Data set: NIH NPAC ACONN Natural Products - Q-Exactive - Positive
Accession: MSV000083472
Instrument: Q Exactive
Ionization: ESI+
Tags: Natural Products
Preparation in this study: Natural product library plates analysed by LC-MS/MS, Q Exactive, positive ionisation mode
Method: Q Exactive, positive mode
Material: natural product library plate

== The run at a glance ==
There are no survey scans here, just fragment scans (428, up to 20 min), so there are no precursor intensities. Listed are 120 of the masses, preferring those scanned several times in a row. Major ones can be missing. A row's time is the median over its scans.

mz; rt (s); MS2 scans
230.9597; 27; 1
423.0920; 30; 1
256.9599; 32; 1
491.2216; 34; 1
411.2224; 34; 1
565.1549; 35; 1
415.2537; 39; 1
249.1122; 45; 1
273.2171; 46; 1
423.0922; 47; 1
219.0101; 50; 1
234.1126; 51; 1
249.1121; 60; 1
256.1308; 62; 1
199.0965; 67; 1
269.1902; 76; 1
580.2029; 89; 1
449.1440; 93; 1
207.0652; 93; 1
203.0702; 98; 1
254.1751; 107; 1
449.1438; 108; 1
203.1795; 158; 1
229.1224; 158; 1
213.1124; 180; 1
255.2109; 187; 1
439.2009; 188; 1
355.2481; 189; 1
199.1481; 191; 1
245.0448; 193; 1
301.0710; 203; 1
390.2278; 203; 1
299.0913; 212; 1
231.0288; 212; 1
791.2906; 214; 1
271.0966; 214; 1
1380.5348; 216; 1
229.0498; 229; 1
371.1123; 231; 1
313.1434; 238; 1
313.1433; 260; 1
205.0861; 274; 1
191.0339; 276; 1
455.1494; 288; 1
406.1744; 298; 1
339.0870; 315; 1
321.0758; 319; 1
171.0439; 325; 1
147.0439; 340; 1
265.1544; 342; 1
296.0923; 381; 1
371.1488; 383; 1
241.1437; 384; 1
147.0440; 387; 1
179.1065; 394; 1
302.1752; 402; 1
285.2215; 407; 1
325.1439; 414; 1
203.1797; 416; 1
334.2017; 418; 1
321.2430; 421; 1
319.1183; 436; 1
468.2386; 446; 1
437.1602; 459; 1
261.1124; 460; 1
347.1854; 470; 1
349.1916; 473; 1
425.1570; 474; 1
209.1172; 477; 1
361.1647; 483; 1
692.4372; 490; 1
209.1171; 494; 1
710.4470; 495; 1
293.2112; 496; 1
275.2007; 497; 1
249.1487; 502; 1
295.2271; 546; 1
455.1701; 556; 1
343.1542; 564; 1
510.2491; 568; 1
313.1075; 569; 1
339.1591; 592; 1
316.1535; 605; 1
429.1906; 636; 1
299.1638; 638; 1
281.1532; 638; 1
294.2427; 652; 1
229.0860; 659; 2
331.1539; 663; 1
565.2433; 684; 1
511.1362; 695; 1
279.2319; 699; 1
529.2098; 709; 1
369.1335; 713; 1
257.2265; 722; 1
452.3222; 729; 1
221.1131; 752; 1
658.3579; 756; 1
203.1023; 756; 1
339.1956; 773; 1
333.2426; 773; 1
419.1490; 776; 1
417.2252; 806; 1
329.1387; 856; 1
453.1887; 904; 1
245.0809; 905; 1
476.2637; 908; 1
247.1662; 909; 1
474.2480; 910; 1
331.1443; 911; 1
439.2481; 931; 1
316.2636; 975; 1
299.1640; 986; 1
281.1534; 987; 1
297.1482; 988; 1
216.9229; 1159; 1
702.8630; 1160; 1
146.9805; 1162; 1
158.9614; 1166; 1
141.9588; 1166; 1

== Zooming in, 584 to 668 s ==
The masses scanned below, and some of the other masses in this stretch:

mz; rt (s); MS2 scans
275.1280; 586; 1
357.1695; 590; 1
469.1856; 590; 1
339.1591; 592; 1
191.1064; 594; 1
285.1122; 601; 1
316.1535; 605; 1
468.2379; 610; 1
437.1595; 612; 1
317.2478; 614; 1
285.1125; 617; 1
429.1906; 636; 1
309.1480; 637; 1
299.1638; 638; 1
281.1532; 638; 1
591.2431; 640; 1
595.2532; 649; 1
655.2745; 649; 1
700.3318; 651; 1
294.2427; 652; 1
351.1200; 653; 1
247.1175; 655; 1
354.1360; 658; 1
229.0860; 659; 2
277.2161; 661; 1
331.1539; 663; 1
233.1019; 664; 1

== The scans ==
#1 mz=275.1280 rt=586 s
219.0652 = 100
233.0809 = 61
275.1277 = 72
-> [M+H]+ of C16H18O4; probably Rutacultin, C=CC(C)(C)c1cc2cc(OC)c(OC)cc2oc1=O or a near isomer.
Chance of each structure for C16H18O4 [M+H]+:
0.09 Rutacultin, C=CC(C)(C)c1cc2cc(OC)c(OC)cc2oc1=O
0.03 C=CC(C)(C)c1cc2ccc(OC)c(OC)c2oc1=O
0.88 not listed
Fragment ions:
275.1277: C16H19O4+ precursor
233.0809: C13H13O4+ loss of C3H6
219.0652: C12H11O4+ loss of C4H8

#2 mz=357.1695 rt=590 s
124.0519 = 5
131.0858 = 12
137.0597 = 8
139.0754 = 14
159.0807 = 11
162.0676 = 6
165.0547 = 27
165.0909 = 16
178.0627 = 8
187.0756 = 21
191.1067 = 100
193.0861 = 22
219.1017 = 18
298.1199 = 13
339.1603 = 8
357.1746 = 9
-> [M+H]+, C21H24O5, C=CCc1cc(OC)c(O)c(C(C)C(=O)c2ccc(OC)c(OC)c2)c1, Carinatone [level 2].
Fragment ions:
298.1199: C18H18O4+•
219.1017: C13H15O3+ (*C(=O)C(C)c1cc(CC=C)cc(OC)c1O)
193.0861: C11H13O3+ (*C(C)C(=O)c1ccc(OC)c(OC)c1)
191.1067: C12H15O2+ (*C(C)c1cc(CC=C)cc(OC)c1O)
187.0756: C12H11O2+
165.0909: C10H13O2+ (*c1cc(CC=C)cc(OC)c1O)
165.0547: C9H9O3+ (*C(=O)c1ccc(OC)c(OC)c1)
159.0807: C11H11O+
139.0754: C8H11O2+ (*c1ccc(OC)c(OC)c1)
137.0597: C8H9O2+ (*c1ccc(OC)c(OC)c1)
131.0858: C10H11+

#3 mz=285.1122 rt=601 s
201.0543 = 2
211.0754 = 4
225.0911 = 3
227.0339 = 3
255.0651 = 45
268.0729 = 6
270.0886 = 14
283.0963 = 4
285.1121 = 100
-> C17H17O4+; most likely C17H16O4 as [M+H]+. No structure assigned. Likely class: Coumarins and derivatives.
Fragment ions:
285.1121: C17H17O4+ precursor
270.0886: C16H14O4+•
255.0651: C15H11O4+ loss of C2H6
227.0339: C13H7O4+ loss of C4H10
225.0911: C15H13O2+ loss of C2H4O2
211.0754: C14H11O2+ loss of C3H6O2
201.0543: C12H9O3+ loss of C5H8O

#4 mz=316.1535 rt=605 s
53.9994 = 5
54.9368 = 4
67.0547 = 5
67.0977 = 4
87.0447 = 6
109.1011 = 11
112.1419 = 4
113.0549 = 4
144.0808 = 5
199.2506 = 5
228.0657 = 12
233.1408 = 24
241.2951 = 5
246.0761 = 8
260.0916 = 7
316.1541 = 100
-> Losses from the precursor: C4H8 to 260.0916. By mass alone: 144.0808 C10H10N+, 109.1011 C8H13+, 67.0547 C5H7+. Tentative formulas, best first: C18H22NO4+, score 0.37.

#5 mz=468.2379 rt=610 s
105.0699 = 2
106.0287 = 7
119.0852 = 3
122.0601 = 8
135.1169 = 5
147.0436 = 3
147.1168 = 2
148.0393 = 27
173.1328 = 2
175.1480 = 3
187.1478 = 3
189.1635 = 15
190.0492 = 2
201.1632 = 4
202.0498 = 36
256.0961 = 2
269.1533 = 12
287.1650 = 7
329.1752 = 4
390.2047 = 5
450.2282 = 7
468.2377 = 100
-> C27H34NO6+; most likely C27H33NO6 as [M+H]+. No structure assigned.
Chance of each structure for C27H33NO6 [M+H]+:
0.21 Pyripyropene G, CC(=O)OC1CCC2(C)C3C(O)c4c(cc(-c5cccnc5)oc4=O)OC3(C)CCC2C1(C)C
0.11 11-deacetylpyripyropene O, CC(=O)OC1CCC2(C)C3Cc4c(cc(-c5cccnc5)oc4=O)OC3(C)CCC2C1(C)CO
0.10 CC(=O)OC1CC2C(C)C(C)CCC2(C)C2C(O)c3c(cc(-c4cccnc4)oc3=O)OC12C
0.58 not listed
Fragment ions:
468.2377: C27H34NO6+ precursor
450.2282: C27H32NO5+ loss of H2O
390.2047: C22H30O6+•
329.1752: C20H25O4+
287.1650: C18H23O3+
269.1533: C18H21O2+
256.0961: C15H14NO3+
202.0498: C11H8NO3+
201.1632: C15H21+
190.0492: C10H8NO3+
189.1635: C14H21+
187.1478: C14H19+
175.1480: C13H19+
173.1328: C13H17+
148.0393: C8H6NO2+
147.1168: C11H15+
147.0436: C9H7O2+
135.1169: C10H15+
122.0601: C7H8NO+
119.0852: C9H11+
106.0287: C6H4NO+
105.0699: C8H9+

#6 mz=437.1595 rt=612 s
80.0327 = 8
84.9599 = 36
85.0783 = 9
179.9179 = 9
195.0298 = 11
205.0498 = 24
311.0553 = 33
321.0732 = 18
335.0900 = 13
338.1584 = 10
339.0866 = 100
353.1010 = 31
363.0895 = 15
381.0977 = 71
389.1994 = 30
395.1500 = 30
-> Losses from the precursor: C2H2O to 395.1500, C4H8 to 381.0977.

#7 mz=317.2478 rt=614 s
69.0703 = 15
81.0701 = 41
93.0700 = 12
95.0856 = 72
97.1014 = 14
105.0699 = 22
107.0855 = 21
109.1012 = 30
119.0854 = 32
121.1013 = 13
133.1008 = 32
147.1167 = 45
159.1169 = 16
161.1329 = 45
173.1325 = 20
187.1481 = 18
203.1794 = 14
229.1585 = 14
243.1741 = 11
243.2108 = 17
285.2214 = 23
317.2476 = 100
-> The ion is C21H33O2+.
Fragment ions:
317.2476: C21H33O2+ precursor
285.2214: C20H29O+ loss of CH4O
243.2108: C18H27+ loss of C3H6O2
243.1741: C17H23O+ loss of C4H10O
229.1585: C16H21O+ loss of C5H12O
203.1794: C15H23+
187.1481: C14H19+
173.1325: C13H17+
161.1329: C12H17+
159.1169: C12H15+
147.1167: C11H15+
133.1008: C10H13+
121.1013: C9H13+
119.0854: C9H11+
109.1012: C8H13+
107.0855: C8H11+
105.0699: C8H9+
97.1014: C7H13+
95.0856: C7H11+
93.0700: C7H9+
81.0701: C6H9+
69.0703: C5H9+

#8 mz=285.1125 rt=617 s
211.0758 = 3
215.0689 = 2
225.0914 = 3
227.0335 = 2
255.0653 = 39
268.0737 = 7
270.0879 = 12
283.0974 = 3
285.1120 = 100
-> C17H17O4+; most likely C17H16O4 as [M+H]+. No structure assigned.
Fragment ions:
285.1120: C17H17O4+ precursor
270.0879: C16H14O4+•
255.0653: C15H11O4+ loss of C2H6
227.0335: C13H7O4+ loss of C4H10
225.0914: C15H13O2+ loss of C2H4O2
211.0758: C14H11O2+ loss of C3H6O2

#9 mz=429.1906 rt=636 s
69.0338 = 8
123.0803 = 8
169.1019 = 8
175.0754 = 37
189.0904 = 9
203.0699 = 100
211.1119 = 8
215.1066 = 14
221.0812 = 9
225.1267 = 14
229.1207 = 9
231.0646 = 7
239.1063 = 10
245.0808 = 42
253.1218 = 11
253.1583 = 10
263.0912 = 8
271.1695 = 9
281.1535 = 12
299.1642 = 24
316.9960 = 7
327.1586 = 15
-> Tentative formulas, best first: C24H29O7+, score 0.81. If C24H29O7+: assigned product ions: 327.1586 C20H23O4+, 299.1642 C19H23O3+, 281.1535 C19H21O2+, 271.1695 C18H23O2+, 263.0912 C14H15O5+, 253.1583 C18H21O+, 253.1218 C17H17O2+, 245.0808 C14H13O4+, 239.1063 C16H15O2+, 231.0646 C13H11O4+, 225.1267 C16H17O+, 221.0812 C12H13O4+, 215.1066 C14H15O2+, 211.1119 C15H15O+, 203.0699 C12H11O3+, 189.0904 C12H13O2+, 175.0754 C11H11O2+, 169.1019 C13H13+, 123.0803 C8H11O+, 69.0338 C4H5O+.

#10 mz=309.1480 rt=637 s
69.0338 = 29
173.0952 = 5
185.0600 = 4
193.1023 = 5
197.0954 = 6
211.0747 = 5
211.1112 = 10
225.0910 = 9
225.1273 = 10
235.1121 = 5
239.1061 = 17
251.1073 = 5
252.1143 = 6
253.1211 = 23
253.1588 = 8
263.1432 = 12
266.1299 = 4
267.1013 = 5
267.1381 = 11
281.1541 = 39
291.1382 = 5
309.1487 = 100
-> Ion formula probably C20H21O3+.
Fragment ions:
309.1487: C20H21O3+ precursor
291.1382: C20H19O2+ loss of H2O
281.1541: C19H21O2+ loss of CO
267.1381: C18H19O2+ loss of C2H2O
267.1013: C17H15O3+ loss of C3H6
266.1299: C18H18O2+•
263.1432: C19H19O+ loss of CH2O2
253.1588: C18H21O+ loss of C2O2
252.1143: C17H16O2+•
251.1073: C17H15O2+ loss of C3H6O
239.1061: C16H15O2+ loss of C4H6O
235.1121: C17H15O+ loss of C3H6O2
225.1273: C16H17O+ loss of C4H4O2
225.0910: C15H13O2+ loss of C5H8O
211.1112: C15H15O+ loss of C5H6O2
211.0747: C14H11O2+ loss of C6H10O
197.0954: C14H13O+
185.0600: C12H9O2+
173.0952: C12H13O+
69.0338: C4H5O+

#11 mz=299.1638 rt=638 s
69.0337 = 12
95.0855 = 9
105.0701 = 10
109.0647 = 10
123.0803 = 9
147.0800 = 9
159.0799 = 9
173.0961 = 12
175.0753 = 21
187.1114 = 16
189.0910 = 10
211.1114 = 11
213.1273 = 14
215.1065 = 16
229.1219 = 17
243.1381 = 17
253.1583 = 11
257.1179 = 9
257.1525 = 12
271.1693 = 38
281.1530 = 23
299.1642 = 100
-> Ion formula probably C19H23O3+.
Fragment ions:
299.1642: C19H23O3+ precursor
281.1530: C19H21O2+ loss of H2O
271.1693: C18H23O2+ loss of CO
257.1179: C16H17O3+ loss of C3H6
253.1583: C18H21O+ loss of CH2O2
243.1381: C16H19O2+ loss of C3H4O
229.1219: C15H17O2+ loss of C4H6O
215.1065: C14H15O2+ loss of C5H8O
213.1273: C15H17O+ loss of C4H6O2
211.1114: C15H15O+ loss of C4H8O2
189.0910: C12H13O2+
187.1114: C13H15O+
175.0753: C11H11O2+
173.0961: C12H13O+
159.0799: C11H11O+
147.0800: C10H11O+
123.0803: C8H11O+
109.0647: C7H9O+
105.0701: C8H9+
95.0855: C7H11+
69.0337: C4H5O+

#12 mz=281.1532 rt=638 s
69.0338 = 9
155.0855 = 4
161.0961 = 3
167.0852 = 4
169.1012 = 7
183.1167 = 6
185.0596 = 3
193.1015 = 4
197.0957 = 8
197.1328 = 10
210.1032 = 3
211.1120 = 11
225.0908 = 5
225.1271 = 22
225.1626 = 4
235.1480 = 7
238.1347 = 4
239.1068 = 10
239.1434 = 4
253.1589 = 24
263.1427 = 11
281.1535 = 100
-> The ion is C19H21O2+.
Fragment ions:
281.1535: C19H21O2+ precursor
263.1427: C19H19O+ loss of H2O
253.1589: C18H21O+ loss of CO
239.1434: C17H19O+ loss of C2H2O
239.1068: C16H15O2+ loss of C3H6
238.1347: C17H18O+•
235.1480: C18H19+ loss of CH2O2
225.1271: C16H17O+ loss of C3H4O
225.0908: C15H13O2+ loss of C4H8
211.1120: C15H15O+ loss of C4H6O
210.1032: C15H14O+•
197.1328: C15H17+ loss of C4H4O2
197.0957: C14H13O+ loss of C5H8O
193.1015: C15H13+ loss of C4H8O2
185.0596: C12H9O2+ loss of C7H12
183.1167: C14H15+ loss of C5H6O2
169.1012: C13H13+
167.0852: C13H11+
161.0961: C11H13O+
155.0855: C12H11+
69.0338: C4H5O+

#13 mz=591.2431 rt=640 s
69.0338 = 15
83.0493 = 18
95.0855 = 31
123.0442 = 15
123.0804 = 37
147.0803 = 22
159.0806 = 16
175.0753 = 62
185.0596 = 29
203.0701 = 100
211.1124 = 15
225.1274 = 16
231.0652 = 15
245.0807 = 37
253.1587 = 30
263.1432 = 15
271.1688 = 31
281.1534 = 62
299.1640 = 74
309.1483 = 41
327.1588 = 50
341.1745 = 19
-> Tentative formulas, best first: C30H39O12+, score 0.67. If C30H39O12+: assigned product ions: 341.1745 C21H25O4+, 327.1588 C20H23O4+, 309.1483 C20H21O3+, 299.1640 C19H23O3+, 281.1534 C19H21O2+, 271.1688 C18H23O2+, 263.1432 C19H19O+, 253.1587 C18H21O+, 245.0807 C14H13O4+, 231.0652 C13H11O4+, 225.1274 C16H17O+, 211.1124 C15H15O+, 203.0701 C12H11O3+, 185.0596 C12H9O2+, 175.0753 C11H11O2+, 159.0806 C11H11O+, 147.0803 C10H11O+, 123.0804 C8H11O+, 123.0442 C7H7O2+, 95.0855 C7H11+, 83.0493 C5H7O+, 69.0338 C4H5O+.

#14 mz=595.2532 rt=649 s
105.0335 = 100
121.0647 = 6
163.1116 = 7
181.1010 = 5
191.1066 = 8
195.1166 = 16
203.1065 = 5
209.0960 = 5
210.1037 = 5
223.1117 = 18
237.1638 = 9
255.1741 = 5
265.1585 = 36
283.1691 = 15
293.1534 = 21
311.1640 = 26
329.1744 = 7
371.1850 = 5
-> The ion is C33H39O10+.
Fragment ions:
371.1850: C22H27O5+
329.1744: C20H25O4+
311.1640: C20H23O3+
293.1534: C20H21O2+
283.1691: C19H23O2+
265.1585: C19H21O+
255.1741: C18H23O+
237.1638: C18H21+
223.1117: C16H15O+
209.0960: C15H13O+
203.1065: C13H15O2+
195.1166: C15H15+
191.1066: C12H15O2+
181.1010: C14H13+
163.1116: C11H15O+
121.0647: C8H9O+
105.0335: C7H5O+

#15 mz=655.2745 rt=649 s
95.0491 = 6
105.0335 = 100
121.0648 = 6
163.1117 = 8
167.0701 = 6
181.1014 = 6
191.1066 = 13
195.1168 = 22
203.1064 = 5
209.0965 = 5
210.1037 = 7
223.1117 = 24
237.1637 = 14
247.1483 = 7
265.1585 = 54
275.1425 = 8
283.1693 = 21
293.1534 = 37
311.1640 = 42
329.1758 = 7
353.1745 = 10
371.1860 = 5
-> Ion formula probably C35H43O12+.
Fragment ions:
371.1860: C22H27O5+
353.1745: C22H25O4+
311.1640: C20H23O3+
293.1534: C20H21O2+
283.1693: C19H23O2+
275.1425: C20H19O+
265.1585: C19H21O+
247.1483: C19H19+
237.1637: C18H21+
223.1117: C16H15O+
209.0965: C15H13O+
203.1064: C13H15O2+
195.1168: C15H15+
191.1066: C12H15O2+
181.1014: C14H13+
167.0701: C9H11O3+
163.1117: C11H15O+
121.0648: C8H9O+
105.0335: C7H5O+
95.0491: C6H7O+

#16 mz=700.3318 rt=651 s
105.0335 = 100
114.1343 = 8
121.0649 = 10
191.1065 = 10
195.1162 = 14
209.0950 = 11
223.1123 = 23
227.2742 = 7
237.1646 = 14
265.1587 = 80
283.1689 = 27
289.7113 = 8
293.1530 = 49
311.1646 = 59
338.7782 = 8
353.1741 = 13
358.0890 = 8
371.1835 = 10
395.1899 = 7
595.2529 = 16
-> By mass alone: 121.0649 C8H9O+.

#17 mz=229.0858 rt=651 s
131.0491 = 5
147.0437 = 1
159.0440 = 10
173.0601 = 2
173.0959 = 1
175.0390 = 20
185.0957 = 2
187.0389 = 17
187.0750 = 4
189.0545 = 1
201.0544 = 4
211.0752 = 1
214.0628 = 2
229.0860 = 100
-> The ion is C14H13O3+.
Fragment ions:
229.0860: C14H13O3+ precursor
214.0628: C13H10O3+•
211.0752: C14H11O2+ loss of H2O
201.0544: C12H9O3+ loss of C2H4
189.0545: C11H9O3+ loss of C3H4
187.0750: C12H11O2+ loss of C2H2O
187.0389: C11H7O3+ loss of C3H6
185.0957: C13H13O+ loss of CO2
175.0390: C10H7O3+ loss of C4H6
173.0959: C12H13O+ loss of C2O2
173.0601: C11H9O2+ loss of C3H4O
159.0440: C10H7O2+ loss of C4H6O
147.0437: C9H7O2+ loss of C5H6O
131.0491: C9H7O+ loss of C5H6O2

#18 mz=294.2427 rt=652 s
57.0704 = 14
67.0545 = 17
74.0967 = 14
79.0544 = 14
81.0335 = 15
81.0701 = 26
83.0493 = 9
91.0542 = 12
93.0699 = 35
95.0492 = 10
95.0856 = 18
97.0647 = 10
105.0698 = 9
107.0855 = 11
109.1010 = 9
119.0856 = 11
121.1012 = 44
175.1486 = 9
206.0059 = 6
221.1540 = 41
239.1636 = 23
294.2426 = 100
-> Tentatively the lipid FA 14:3;O amide of isobutylamine (C18H31NO2, [M+H]+).
Fragment ions:
294.2426: C18H32NO2+ precursor
221.1540: C14H21O2+ loss of C4H11N
175.1486: C13H19+
121.1012: C9H13+
119.0856: C9H11+
109.1010: C8H13+
107.0855: C8H11+
105.0698: C8H9+
97.0647: C6H9O+
95.0856: C7H11+
95.0492: C6H7O+
93.0699: C7H9+
91.0542: C7H7+
83.0493: C5H7O+
81.0701: C6H9+
81.0335: C5H5O+
79.0544: C6H7+
74.0967: C4H12N+
67.0545: C5H7+
57.0704: C4H9+

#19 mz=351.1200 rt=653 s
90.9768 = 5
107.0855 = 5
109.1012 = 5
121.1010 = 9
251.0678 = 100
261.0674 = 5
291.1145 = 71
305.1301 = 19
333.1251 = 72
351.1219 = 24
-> The ion is C19H20NaO5+. This ion alone may not settle the call. Much of the strong signal is not assigned to this ion.

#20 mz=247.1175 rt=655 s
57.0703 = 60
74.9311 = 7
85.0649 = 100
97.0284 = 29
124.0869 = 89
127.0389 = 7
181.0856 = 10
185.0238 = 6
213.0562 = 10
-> Losses from the precursor: C6H10O5 to 85.0649. By mass alone: 127.0389 C6H7O3+, 124.0869 C6H10N3+, 97.0284 C5H5O2+, 85.0649 C5H9O+, 57.0703 C4H9+.

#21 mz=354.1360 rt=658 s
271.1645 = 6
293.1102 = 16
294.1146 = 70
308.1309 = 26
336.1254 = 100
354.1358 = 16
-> Losses from the precursor: H2O to 336.1254, CH2O2 to 308.1309, C2H4O2 to 294.1146. Tentative formulas, best first: C19H21N3O2P+, score 0.28.

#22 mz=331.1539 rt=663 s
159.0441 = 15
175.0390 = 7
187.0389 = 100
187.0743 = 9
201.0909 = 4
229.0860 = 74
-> The ion is C19H23O5+.
Fragment ions:
229.0860: C14H13O3+
201.0909: C13H13O2+
187.0389: C11H7O3+
175.0390: C10H7O3+
159.0441: C10H7O2+

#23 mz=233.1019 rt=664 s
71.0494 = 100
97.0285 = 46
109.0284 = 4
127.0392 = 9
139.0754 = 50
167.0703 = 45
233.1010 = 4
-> Ion formula probably C10H17O6+. This spectrum alone may not be enough to confirm it.
Chance of each structure for C10H18O7 [M+H-H2O]+:
0.05 CC(C)C(=O)OC1C(CO)OC(O)C(O)C1O
0.03 CCCC(=O)OC(C(O)C=O)C(O)C(O)CO
0.03 CC(C)C(=O)OCC(O)C(O)C(O)C(O)C=O
0.03 CC(C)C(=O)OC1C(O)C(O)OC(CO)C1O (in silico)
0.86 not listed
Fragment ions:
233.1010: C10H17O6+ precursor
167.0703: C9H11O3+
139.0754: C8H11O2+ loss of C2H6O4
127.0392: C6H7O3+
109.0284: C6H5O2+
97.0285: C5H5O2+
71.0494: C4H7O+

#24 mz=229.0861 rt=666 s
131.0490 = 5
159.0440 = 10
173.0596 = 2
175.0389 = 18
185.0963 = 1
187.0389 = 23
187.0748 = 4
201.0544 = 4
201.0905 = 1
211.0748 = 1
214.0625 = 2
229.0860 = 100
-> The ion is C14H13O3+.
Fragment ions:
229.0860: C14H13O3+ precursor
211.0748: C14H11O2+ loss of H2O
201.0905: C13H13O2+ loss of CO
201.0544: C12H9O3+ loss of C2H4
187.0748: C12H11O2+ loss of C2H2O
187.0389: C11H7O3+ loss of C3H6
185.0963: C13H13O+ loss of CO2
175.0389: C10H7O3+ loss of C4H6
173.0596: C11H9O2+ loss of C3H4O
159.0440: C10H7O2+ loss of C4H6O
131.0490: C9H7O+ loss of C5H6O2

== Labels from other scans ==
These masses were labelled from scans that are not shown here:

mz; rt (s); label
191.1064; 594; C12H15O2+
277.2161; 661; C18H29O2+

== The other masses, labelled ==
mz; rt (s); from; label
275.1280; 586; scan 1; likely Rutacultin or an isomer, C16H18O4 [M+H]+
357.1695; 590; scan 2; putatively Carinatone, C21H24O5 [M+H]+
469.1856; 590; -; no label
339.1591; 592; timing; probably [M+H-H2O]+ of the molecule that gives 357.1695 (putatively Carinatone)
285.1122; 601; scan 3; probably C17H16O4 [M+H]+
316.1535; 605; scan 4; no label
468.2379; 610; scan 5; probably C27H33NO6 [M+H]+
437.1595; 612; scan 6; no label
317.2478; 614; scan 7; C21H33O2+
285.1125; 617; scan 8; probably C17H16O4 [M+H]+
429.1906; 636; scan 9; no label
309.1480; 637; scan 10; tentatively C20H21O3+
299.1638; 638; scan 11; tentatively C19H23O3+
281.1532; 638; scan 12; C19H21O2+
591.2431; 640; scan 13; no label
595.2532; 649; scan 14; C33H39O10+
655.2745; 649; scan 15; tentatively C35H43O12+
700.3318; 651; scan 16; no label
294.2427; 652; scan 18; tentatively FA 14:3;O amide of isobutylamine, C18H31NO2 [M+H]+
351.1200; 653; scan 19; probably C19H20NaO5+ (the spectrum may be mixed)
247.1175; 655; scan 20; no label
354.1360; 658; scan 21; no label
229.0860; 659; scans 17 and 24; C14H13O3+
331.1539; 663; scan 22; C19H23O5+
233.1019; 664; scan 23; tentatively C10H17O6+

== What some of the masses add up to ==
- At 590 s, 2 masses probably come from one molecule, putatively Carinatone (C21H24O5): 357.1695 [M+H]+ and 339.1591 [M+H-H2O]+.